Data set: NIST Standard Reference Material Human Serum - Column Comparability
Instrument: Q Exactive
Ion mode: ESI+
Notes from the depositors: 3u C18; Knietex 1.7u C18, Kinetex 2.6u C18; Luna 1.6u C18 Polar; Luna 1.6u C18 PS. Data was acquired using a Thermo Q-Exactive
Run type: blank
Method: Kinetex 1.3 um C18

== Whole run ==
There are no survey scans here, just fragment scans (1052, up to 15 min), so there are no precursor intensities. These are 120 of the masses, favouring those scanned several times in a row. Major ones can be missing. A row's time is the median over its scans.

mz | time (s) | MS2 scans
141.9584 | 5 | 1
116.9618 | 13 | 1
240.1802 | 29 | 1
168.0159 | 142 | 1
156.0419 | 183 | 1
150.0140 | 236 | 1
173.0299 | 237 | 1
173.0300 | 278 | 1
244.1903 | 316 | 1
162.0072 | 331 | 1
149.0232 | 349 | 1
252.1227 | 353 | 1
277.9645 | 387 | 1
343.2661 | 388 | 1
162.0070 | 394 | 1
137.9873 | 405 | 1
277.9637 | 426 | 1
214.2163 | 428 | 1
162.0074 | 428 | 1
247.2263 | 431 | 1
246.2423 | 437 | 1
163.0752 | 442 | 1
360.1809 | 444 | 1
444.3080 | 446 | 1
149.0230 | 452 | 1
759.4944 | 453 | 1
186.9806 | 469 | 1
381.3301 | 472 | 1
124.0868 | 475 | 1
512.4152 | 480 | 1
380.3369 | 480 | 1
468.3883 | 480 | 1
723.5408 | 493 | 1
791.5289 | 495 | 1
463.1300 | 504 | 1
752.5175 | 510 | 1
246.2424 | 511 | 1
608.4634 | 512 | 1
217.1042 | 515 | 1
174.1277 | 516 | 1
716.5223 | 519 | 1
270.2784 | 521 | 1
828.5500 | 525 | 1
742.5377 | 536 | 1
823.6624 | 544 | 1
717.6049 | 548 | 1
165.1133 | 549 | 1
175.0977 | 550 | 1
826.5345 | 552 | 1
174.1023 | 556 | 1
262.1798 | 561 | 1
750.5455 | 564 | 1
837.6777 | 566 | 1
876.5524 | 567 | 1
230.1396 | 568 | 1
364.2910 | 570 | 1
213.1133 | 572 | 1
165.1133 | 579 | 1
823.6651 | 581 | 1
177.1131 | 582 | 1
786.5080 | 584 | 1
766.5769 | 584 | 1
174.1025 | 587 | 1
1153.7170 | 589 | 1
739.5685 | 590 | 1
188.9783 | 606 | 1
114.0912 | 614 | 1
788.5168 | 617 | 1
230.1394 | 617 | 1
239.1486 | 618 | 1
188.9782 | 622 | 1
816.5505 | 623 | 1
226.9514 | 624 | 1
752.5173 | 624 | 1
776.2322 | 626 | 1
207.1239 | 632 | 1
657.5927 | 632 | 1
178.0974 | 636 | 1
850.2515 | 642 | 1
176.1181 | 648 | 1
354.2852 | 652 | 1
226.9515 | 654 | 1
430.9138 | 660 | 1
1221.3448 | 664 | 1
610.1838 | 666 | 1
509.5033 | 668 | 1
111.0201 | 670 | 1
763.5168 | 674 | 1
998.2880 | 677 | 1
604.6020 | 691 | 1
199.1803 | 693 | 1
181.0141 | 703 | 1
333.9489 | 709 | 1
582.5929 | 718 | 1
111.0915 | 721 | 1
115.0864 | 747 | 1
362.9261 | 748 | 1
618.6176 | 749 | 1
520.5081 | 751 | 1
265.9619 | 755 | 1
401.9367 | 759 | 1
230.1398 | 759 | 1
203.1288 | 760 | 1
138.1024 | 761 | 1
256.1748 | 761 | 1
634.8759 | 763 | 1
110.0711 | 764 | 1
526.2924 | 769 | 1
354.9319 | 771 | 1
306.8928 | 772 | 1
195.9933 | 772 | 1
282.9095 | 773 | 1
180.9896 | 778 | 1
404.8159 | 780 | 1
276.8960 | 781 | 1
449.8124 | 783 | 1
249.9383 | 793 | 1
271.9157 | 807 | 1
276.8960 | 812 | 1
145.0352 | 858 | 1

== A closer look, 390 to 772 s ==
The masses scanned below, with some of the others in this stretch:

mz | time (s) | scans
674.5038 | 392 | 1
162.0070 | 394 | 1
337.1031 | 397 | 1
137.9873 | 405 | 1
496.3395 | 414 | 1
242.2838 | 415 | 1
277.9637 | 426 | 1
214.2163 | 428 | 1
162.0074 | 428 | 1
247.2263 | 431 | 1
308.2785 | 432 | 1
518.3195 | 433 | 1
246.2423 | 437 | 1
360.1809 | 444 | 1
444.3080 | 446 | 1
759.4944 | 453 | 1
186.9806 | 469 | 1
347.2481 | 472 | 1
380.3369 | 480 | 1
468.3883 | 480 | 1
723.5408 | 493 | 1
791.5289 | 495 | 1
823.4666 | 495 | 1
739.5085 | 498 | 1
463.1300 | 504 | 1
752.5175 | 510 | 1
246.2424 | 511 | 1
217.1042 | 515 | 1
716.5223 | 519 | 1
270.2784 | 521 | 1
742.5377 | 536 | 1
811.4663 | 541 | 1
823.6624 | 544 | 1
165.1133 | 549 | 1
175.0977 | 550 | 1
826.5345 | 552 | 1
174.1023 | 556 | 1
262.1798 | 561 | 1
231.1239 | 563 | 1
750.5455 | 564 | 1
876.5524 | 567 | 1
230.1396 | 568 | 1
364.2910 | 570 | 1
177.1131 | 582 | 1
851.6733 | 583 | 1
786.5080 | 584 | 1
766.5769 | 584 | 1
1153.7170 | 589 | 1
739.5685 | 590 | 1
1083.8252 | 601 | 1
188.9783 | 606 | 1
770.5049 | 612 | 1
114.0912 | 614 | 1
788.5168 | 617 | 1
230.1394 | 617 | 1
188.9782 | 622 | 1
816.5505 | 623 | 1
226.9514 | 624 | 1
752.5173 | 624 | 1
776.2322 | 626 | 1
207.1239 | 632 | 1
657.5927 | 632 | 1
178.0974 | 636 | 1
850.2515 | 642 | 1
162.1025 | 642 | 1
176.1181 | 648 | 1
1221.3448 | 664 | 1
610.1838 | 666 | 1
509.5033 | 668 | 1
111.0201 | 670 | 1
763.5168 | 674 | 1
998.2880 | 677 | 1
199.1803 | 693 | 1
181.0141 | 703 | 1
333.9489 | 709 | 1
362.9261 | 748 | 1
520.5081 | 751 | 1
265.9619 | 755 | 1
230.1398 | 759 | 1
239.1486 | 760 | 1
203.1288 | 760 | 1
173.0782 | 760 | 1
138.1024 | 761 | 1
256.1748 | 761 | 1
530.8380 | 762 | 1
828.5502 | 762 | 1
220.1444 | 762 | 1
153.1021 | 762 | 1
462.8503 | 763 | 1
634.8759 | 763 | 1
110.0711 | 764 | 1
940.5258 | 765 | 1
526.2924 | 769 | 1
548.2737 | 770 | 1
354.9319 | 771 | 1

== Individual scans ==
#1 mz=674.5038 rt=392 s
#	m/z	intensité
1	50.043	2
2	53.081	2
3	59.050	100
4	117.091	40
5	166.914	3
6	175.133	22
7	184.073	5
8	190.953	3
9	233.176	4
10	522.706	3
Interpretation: PPG (11), CC(O)COC(C)COC(C)COC(C)COC(C)COC(C)COC(C)COC(C)COC(C)COC(C)COC(C)CO; C33H68O12, [M+NH4]+. No standard was run. Confidence 0.92.
Assigned peaks:
59.050 C3H7O+
117.091 C6H13O2+
175.133 C9H19O3+
Structure candidates for C33H68O12 [M+NH4]+, most likely first:
0.92 PPG (11), CC(O)COC(C)COC(C)COC(C)COC(C)COC(C)COC(C)COC(C)COC(C)COC(C)COC(C)CO
0.08 something else

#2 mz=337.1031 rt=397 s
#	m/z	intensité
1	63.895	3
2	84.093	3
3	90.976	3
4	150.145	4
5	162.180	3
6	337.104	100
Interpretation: Tentative composition C18H18NaO5+. Another ion of the same compound would help confirm this.

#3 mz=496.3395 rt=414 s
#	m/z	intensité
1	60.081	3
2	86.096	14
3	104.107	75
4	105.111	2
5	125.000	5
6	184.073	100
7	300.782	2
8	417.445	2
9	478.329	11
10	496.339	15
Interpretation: Fragments are those of a lysophosphatidylcholine. Mass fits LPC 16:0, C24H50NO7P, as [M+H]+.
Assigned peaks:
86.096 C5H12N+
104.107 C5H14NO+
125.000 C2H6O4P+
184.073 C5H15NO4P+
478.329 C24H49NO6P+ (loss of H2O)
496.339 precursor

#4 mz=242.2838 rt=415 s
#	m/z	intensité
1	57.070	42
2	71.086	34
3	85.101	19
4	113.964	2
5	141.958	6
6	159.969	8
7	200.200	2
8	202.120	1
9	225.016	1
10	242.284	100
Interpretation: Ion formula C16H36N+; adduct and structure open. Confidence 1.00. Class: Organonitrogen compounds.
Assigned peaks:
57.070 C4H9+
71.086 C5H11+
85.101 C6H13+
242.284 precursor

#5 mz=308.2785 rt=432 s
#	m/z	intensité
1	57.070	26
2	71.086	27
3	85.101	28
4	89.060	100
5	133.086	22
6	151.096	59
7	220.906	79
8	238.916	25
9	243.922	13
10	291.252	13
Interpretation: Ion C16H38NO4+, likely [M+NH4]+ of C16H34O4; structure open. Confidence 0.90.
Assigned peaks:
57.070 C4H9+
71.086 C5H11+
85.101 C6H13+
151.096 C6H15O4+
291.252 C16H35O4+ (loss of NH3)
Structure candidates for C16H34O4 [M+NH4]+, most likely first:
0.61 2-[2-(2-decoxyethoxy)ethoxy]ethanol, CCCCCCCCCCOCCOCCOCCO
0.39 something else

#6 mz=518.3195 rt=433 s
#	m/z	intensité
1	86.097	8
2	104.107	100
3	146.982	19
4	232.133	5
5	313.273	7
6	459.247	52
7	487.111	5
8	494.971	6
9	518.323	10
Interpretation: C24H50NO7P, seen as [M+Na]+: LPC 16:0. Branching and the place of the chain on the backbone are not determined.
Assigned peaks:
86.097 C5H12N+
104.107 C5H14NO+
146.982 C2H5NaO4P+
313.273 C19H37O3+
459.247 C21H41NaO7P+ (loss of C3H9N)
518.323 precursor

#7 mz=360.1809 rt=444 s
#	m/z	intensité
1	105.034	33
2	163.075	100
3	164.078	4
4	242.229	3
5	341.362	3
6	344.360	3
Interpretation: Likely Di(propylene glycol) dibenzoate, CC(COCC(C)OC(=O)c1ccccc1)OC(=O)c1ccccc1 or a close isomer (C20H22O5, [M+NH4]+). Confidence 0.83.
Assigned peaks:
105.034 C7H5O+
163.075 C10H11O2+
Structure candidates for C20H22O5 [M+NH4]+, most likely first:
0.31 Di(propylene glycol) dibenzoate, CC(COCC(C)OC(=O)c1ccccc1)OC(=O)c1ccccc1
0.14 2-(2-benzoyloxypropoxy)propyl benzoate, CC(COC(=O)c1ccccc1)OCC(C)OC(=O)c1ccccc1
0.06 2-(1-benzoyloxypropan-2-yloxy)propyl benzoate, CC(COC(=O)c1ccccc1)OC(C)COC(=O)c1ccccc1
0.04 3-(3-benzoyloxypropoxy)propyl benzoate, O=C(OCCCOCCCOC(=O)c1ccccc1)c1ccccc1
0.45 something else

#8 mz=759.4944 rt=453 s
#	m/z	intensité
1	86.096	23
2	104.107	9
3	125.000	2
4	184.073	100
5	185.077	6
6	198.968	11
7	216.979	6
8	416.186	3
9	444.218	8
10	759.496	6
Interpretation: Unassigned.

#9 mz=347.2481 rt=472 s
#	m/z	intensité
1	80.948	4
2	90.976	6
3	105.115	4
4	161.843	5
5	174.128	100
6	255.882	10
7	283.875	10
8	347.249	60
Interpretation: Ion formula C24H31N2+; adduct and structure open. Confidence 0.94.
Assigned peaks:
174.128 C12H16N+
347.249 precursor

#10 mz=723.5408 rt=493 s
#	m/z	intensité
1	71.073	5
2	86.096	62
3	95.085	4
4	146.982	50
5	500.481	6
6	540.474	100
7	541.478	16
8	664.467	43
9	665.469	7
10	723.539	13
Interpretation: Ion formula C39H77N2NaO6P+; adduct and structure open. Confidence 0.98.
Assigned peaks:
86.096 C5H12N+
146.982 C2H5NaO4P+
540.474 C34H63NNaO2+
664.467 C36H68NNaO6P+ (loss of C3H9N)
723.539 precursor

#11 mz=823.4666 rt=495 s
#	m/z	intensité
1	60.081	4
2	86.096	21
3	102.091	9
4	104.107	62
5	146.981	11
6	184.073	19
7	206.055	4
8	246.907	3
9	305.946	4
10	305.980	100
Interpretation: No annotation.

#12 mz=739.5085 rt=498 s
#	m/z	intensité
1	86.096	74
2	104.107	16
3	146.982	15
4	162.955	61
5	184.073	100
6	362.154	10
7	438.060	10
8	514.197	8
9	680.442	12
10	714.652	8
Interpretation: Not annotated.

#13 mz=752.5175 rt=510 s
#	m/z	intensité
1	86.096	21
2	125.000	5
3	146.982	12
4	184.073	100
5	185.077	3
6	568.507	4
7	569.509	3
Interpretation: [M+H]+ of PC 34:5, C42H74NO8P. Confidence 0.98.
Assigned peaks:
86.096 C5H12N+
125.000 C2H6O4P+
184.073 C5H15NO4P+

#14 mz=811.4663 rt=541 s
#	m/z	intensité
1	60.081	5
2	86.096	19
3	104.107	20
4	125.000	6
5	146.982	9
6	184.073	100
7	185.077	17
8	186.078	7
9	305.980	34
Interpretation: Not annotated.

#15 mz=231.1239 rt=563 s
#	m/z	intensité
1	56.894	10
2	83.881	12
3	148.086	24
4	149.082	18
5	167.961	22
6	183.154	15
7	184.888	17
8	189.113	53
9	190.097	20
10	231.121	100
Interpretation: Mass differences fit C2H2O to 189.113.

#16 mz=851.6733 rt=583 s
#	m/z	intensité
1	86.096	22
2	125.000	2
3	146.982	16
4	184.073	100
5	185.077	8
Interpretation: A weak lead: PC O-42:5, C50H92NO7P, [M+H]+. What was isolated is the M+1 isotope of that ion. Confidence 0.61.

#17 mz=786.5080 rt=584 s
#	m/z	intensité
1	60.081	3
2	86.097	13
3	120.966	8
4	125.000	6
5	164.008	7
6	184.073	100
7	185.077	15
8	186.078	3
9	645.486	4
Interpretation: Tentative composition C43H74NNaO8P+. Confidence 0.77.
Assigned peaks:
86.097 C5H12N+
164.008 C2H8NNaO4P+

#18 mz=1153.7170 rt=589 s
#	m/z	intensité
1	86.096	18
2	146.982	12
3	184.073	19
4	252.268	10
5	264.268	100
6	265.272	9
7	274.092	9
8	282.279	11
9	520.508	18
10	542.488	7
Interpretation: [M+H]+ of C57H104N2O21; a weak lead is GM3 d18:1/16:0, CCCCCCCCCCCCCC=CC(O)C(COC1OC(CO)C(OC2OC(CO)C(O)C(OC3(C(=O)O)CC(O)C(NC(C)=O)C(C(O)C(O)CO)O3)C2O)C(O)C1O)NC(=O)CCCCCCCCCCCCCCC or something close to it. Confidence 0.62.
Assigned peaks:
86.096 C5H12N+
252.268 C17H34N+
264.268 C18H34N+
274.092 C11H16NO7+
282.279 C18H36NO+

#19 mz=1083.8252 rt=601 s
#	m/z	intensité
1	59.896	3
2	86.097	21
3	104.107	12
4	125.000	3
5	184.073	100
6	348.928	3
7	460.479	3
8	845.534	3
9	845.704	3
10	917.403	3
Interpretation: Unknown.

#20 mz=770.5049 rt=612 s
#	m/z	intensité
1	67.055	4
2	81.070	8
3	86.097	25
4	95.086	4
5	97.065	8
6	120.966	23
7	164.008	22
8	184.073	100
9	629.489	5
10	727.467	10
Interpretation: No annotation.

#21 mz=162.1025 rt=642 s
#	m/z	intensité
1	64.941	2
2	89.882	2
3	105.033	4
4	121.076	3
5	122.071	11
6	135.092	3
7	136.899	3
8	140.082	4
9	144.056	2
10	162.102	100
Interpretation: Ion formula C9H12N3+; adduct and structure open. A better scan would help confirm this.

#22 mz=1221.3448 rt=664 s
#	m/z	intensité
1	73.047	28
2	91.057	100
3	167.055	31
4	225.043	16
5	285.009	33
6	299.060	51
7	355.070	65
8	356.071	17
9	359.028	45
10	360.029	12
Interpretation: Reads as siloxane background ion. Confidence 0.95.

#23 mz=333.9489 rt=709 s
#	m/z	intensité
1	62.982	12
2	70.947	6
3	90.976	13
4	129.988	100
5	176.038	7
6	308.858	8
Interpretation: Reads as inorganic or metal-containing ion. Confidence 0.80.

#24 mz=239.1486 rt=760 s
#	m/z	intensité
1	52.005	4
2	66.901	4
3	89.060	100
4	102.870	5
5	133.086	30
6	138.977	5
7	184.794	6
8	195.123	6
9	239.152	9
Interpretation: [M+H]+ of C10H22O6, probably pentaethylene glycol, OCCOCCOCCOCCOCCO. Confidence 0.88.
Assigned peaks:
89.060 C4H9O2+ from *CCOCCO
133.086 C6H13O3+ from *CCOCCOCCO
195.123 C8H19O5+ (loss of C2H4O)
Structure candidates for C10H22O6 [M+H]+, most likely first:
0.88 pentaethylene glycol, OCCOCCOCCOCCOCCO
0.12 something else

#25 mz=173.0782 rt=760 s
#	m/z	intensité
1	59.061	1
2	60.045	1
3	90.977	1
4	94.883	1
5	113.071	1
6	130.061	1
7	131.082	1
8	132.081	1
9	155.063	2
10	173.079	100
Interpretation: Tentative composition C6H14NaO4+. The call may need more than this one scan.

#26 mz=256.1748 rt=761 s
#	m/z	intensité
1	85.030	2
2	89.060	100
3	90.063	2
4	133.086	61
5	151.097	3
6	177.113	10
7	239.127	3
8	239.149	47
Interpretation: Elutes with scan 24, and the two masses fit one molecule, C10H22O6, as [M+H]+ there and [M+NH4]+ here. Tentatively pentaethylene glycol, OCCOCCOCCOCCOCCO (C10H22O6, [M+NH4]+). Confidence 0.51.
Assigned peaks:
89.060 C4H9O2+
133.086 C6H13O3+
177.113 C8H17O4+
239.149 C10H23O6+ (loss of NH3)
Structure candidates for C10H22O6 [M+NH4]+, most likely first:
0.51 pentaethylene glycol, OCCOCCOCCOCCOCCO
0.49 something else

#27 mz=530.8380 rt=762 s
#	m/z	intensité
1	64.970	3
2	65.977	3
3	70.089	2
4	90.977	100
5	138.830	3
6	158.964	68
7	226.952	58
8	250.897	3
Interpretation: Probably not a sample metabolite as such: salt cluster ion, C5H9O12Cl2Na7K+. Confidence 0.85.

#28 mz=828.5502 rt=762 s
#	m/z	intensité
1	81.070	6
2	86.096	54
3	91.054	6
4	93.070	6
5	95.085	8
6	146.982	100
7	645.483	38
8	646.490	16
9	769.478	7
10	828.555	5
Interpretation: Ion C46H80NNaO8P+, likely [M+Na]+ of C46H80NO8P; structure open. Confidence 0.84.
Assigned peaks:
81.070 C6H9+
86.096 C5H12N+
91.054 C7H7+
93.070 C7H9+
95.085 C7H11+
146.982 C2H5NaO4P+
769.478 C43H71NaO8P+ (loss of C3H9N)
828.555 precursor

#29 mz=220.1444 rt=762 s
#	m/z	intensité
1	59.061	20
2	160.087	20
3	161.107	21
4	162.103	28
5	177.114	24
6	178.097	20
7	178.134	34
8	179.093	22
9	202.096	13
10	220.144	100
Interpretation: Ion C12H18N3O+, likely [M+H]+ of C12H17N3O; structure open. A better scan would help confirm this. Confidence 0.76.
Assigned peaks:
59.061 C2H7N2+
160.087 C9H10N3+ (loss of C3H8O)
161.107 C10H13N2+ (loss of C2H5NO)
162.103 C9H12N3+ (loss of C3H6O)
178.097 C9H12N3O+ (loss of C3H6)
178.134 C10H16N3+ (loss of C2H2O)
220.144 precursor

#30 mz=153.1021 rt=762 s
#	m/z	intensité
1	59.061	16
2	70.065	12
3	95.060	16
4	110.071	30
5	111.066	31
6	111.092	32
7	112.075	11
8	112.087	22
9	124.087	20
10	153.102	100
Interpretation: Tentative composition C8H13N2O+. Confidence 0.56.
Assigned peaks:
59.061 C2H7N2+ (loss of C6H6O)
70.065 C4H8N+ (loss of C4H5NO)
95.060 C5H7N2+ (loss of C3H6O)
111.092 C6H11N2+ (loss of C2H2O)
112.075 C6H10NO+ (loss of C2H3N)
153.102 precursor

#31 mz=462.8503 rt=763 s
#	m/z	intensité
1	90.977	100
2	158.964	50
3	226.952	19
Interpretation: Probably not a sample metabolite as such: salt cluster ion, C4H8O10Cl2Na6K+. Confidence 0.87.

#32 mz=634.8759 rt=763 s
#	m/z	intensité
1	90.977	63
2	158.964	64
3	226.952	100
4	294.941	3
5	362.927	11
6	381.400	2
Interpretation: Reads as salt cluster ion. Confidence 0.80.

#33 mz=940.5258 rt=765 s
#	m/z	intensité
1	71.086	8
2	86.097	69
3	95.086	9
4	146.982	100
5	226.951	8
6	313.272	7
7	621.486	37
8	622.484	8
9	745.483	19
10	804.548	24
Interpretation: Unknown.

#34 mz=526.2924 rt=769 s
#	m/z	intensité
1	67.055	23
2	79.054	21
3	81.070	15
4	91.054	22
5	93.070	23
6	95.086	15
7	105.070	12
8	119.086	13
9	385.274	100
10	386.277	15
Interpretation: lysophosphatidylethanolamine; LPE 22:6; C27H44NO7P; [M+H]+.
Assigned peaks:
67.055 C5H7+
79.054 C6H7+
81.070 C6H9+
91.054 C7H7+
93.070 C7H9+
95.086 C7H11+
105.070 C8H9+
119.086 C9H11+
385.274 C25H37O3+

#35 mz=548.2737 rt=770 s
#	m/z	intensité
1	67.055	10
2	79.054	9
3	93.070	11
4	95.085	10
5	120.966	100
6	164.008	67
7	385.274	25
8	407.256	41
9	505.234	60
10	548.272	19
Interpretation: Comes out with scan 34, and the two masses fit one molecule, C27H44NO7P, as [M+H]+ there and [M+Na]+ here. The ion is then C27H44NNaO7P+.
Assigned peaks:
67.055 C5H7+
79.054 C6H7+
93.070 C7H9+
95.085 C7H11+
164.008 C2H8NNaO4P+
385.274 C25H37O3+
505.234 C25H39NaO7P+ (loss of C2H5N)
548.272 precursor

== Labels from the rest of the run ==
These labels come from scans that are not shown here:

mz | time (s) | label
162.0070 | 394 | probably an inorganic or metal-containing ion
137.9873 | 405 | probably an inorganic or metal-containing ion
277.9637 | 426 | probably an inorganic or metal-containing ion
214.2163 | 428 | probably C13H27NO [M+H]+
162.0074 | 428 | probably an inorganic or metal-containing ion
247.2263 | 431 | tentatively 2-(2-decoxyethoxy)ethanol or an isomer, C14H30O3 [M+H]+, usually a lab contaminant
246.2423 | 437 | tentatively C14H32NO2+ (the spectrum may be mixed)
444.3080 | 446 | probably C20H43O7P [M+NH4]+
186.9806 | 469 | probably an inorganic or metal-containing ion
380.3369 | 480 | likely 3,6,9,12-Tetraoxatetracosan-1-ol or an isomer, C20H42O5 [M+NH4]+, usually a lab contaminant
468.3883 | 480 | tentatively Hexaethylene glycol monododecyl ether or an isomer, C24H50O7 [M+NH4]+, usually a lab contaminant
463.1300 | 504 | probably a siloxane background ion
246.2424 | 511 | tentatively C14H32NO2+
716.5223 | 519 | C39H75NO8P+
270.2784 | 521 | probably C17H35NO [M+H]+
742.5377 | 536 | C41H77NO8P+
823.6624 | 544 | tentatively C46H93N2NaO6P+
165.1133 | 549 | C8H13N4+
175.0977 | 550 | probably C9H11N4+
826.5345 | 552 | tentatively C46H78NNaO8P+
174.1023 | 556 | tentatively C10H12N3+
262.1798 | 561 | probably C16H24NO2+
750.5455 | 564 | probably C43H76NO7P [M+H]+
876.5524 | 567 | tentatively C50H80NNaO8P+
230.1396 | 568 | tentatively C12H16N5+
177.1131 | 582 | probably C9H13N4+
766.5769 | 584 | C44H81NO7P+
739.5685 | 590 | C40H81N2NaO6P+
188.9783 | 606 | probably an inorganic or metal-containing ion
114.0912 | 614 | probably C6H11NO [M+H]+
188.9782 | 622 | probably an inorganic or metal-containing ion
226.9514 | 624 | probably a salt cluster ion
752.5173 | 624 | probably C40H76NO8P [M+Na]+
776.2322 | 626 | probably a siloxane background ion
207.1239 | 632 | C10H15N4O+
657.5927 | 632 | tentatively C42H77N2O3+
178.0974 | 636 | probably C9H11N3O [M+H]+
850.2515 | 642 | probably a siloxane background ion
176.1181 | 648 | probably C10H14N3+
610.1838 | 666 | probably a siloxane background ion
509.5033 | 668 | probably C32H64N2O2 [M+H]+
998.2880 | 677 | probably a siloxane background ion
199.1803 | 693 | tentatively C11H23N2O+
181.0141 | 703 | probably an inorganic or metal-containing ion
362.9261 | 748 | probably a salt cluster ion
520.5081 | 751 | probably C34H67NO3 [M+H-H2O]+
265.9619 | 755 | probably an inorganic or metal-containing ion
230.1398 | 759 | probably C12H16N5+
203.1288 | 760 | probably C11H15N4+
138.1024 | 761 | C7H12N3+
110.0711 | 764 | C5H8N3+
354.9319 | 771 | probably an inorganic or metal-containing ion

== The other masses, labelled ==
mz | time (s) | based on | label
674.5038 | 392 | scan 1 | PPG (11), C33H68O12 [M+NH4]+, usually a lab contaminant
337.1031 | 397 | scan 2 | tentatively C18H18NaO5+
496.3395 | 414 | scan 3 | LPC 16:0, C24H50NO7P [M+H]+
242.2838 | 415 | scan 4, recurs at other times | C16H36N+ (perhaps background, or a peak's tail)
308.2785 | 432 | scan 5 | probably C16H34O4 [M+NH4]+
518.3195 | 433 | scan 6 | putatively LPC 16:0, C24H50NO7P [M+Na]+
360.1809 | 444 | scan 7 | likely Di(propylene glycol) dibenzoate or an isomer, C20H22O5 [M+NH4]+, usually a lab contaminant
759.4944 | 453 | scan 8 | no label
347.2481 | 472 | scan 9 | C24H31N2+
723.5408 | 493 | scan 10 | C39H77N2NaO6P+
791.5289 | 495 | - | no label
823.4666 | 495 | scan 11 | no label
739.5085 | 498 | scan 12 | no label
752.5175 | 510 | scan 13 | PC 34:5, C42H74NO8P [M+H]+
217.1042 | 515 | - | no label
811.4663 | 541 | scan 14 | no label
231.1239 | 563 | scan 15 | no label
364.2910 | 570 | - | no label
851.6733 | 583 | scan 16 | perhaps an isotope peak of C50H93NO7P+
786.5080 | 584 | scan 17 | tentatively C43H74NNaO8P+
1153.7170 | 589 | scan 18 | tentatively GM3 d18:1/16:0 or an isomer, C57H104N2O21 [M+H]+
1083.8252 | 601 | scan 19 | no label
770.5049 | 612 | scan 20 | no label
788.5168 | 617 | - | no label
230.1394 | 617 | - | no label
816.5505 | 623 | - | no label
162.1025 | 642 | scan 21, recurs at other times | probably C9H12N3+ (perhaps background, or a peak's tail)
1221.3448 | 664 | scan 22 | probably a siloxane background ion
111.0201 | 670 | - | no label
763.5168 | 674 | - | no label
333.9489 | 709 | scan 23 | probably an inorganic or metal-containing ion
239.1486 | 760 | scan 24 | likely pentaethylene glycol, C10H22O6 [M+H]+, usually a lab contaminant
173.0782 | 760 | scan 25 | tentatively C6H14NaO4+
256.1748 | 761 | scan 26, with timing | probably [M+NH4]+ of the molecule that gives 239.1486 (likely pentaethylene glycol), usually a lab contaminant
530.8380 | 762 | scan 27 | probably a salt cluster ion
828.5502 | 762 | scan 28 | probably C46H80NO8P [M+Na]+
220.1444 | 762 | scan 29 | probably C12H17N3O [M+H]+
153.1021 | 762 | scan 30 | tentatively C8H13N2O+
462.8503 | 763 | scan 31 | probably a salt cluster ion
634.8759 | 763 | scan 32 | probably a salt cluster ion
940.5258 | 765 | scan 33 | no label
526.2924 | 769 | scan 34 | LPE 22:6, C27H44NO7P [M+H]+
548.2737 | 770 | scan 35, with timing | probably [M+Na]+ of the molecule that gives 526.2924 (LPE 22:6)

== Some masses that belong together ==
- At 760 s, 2 masses probably come from one molecule, likely pentaethylene glycol (C10H22O6), usually a lab contaminant: 239.1486 [M+H]+ and 256.1748 [M+NH4]+.
- At 769 s, 2 masses probably come from one molecule, LPE 22:6 (C27H44NO7P): 526.2924 [M+H]+ and 548.2737 [M+Na]+.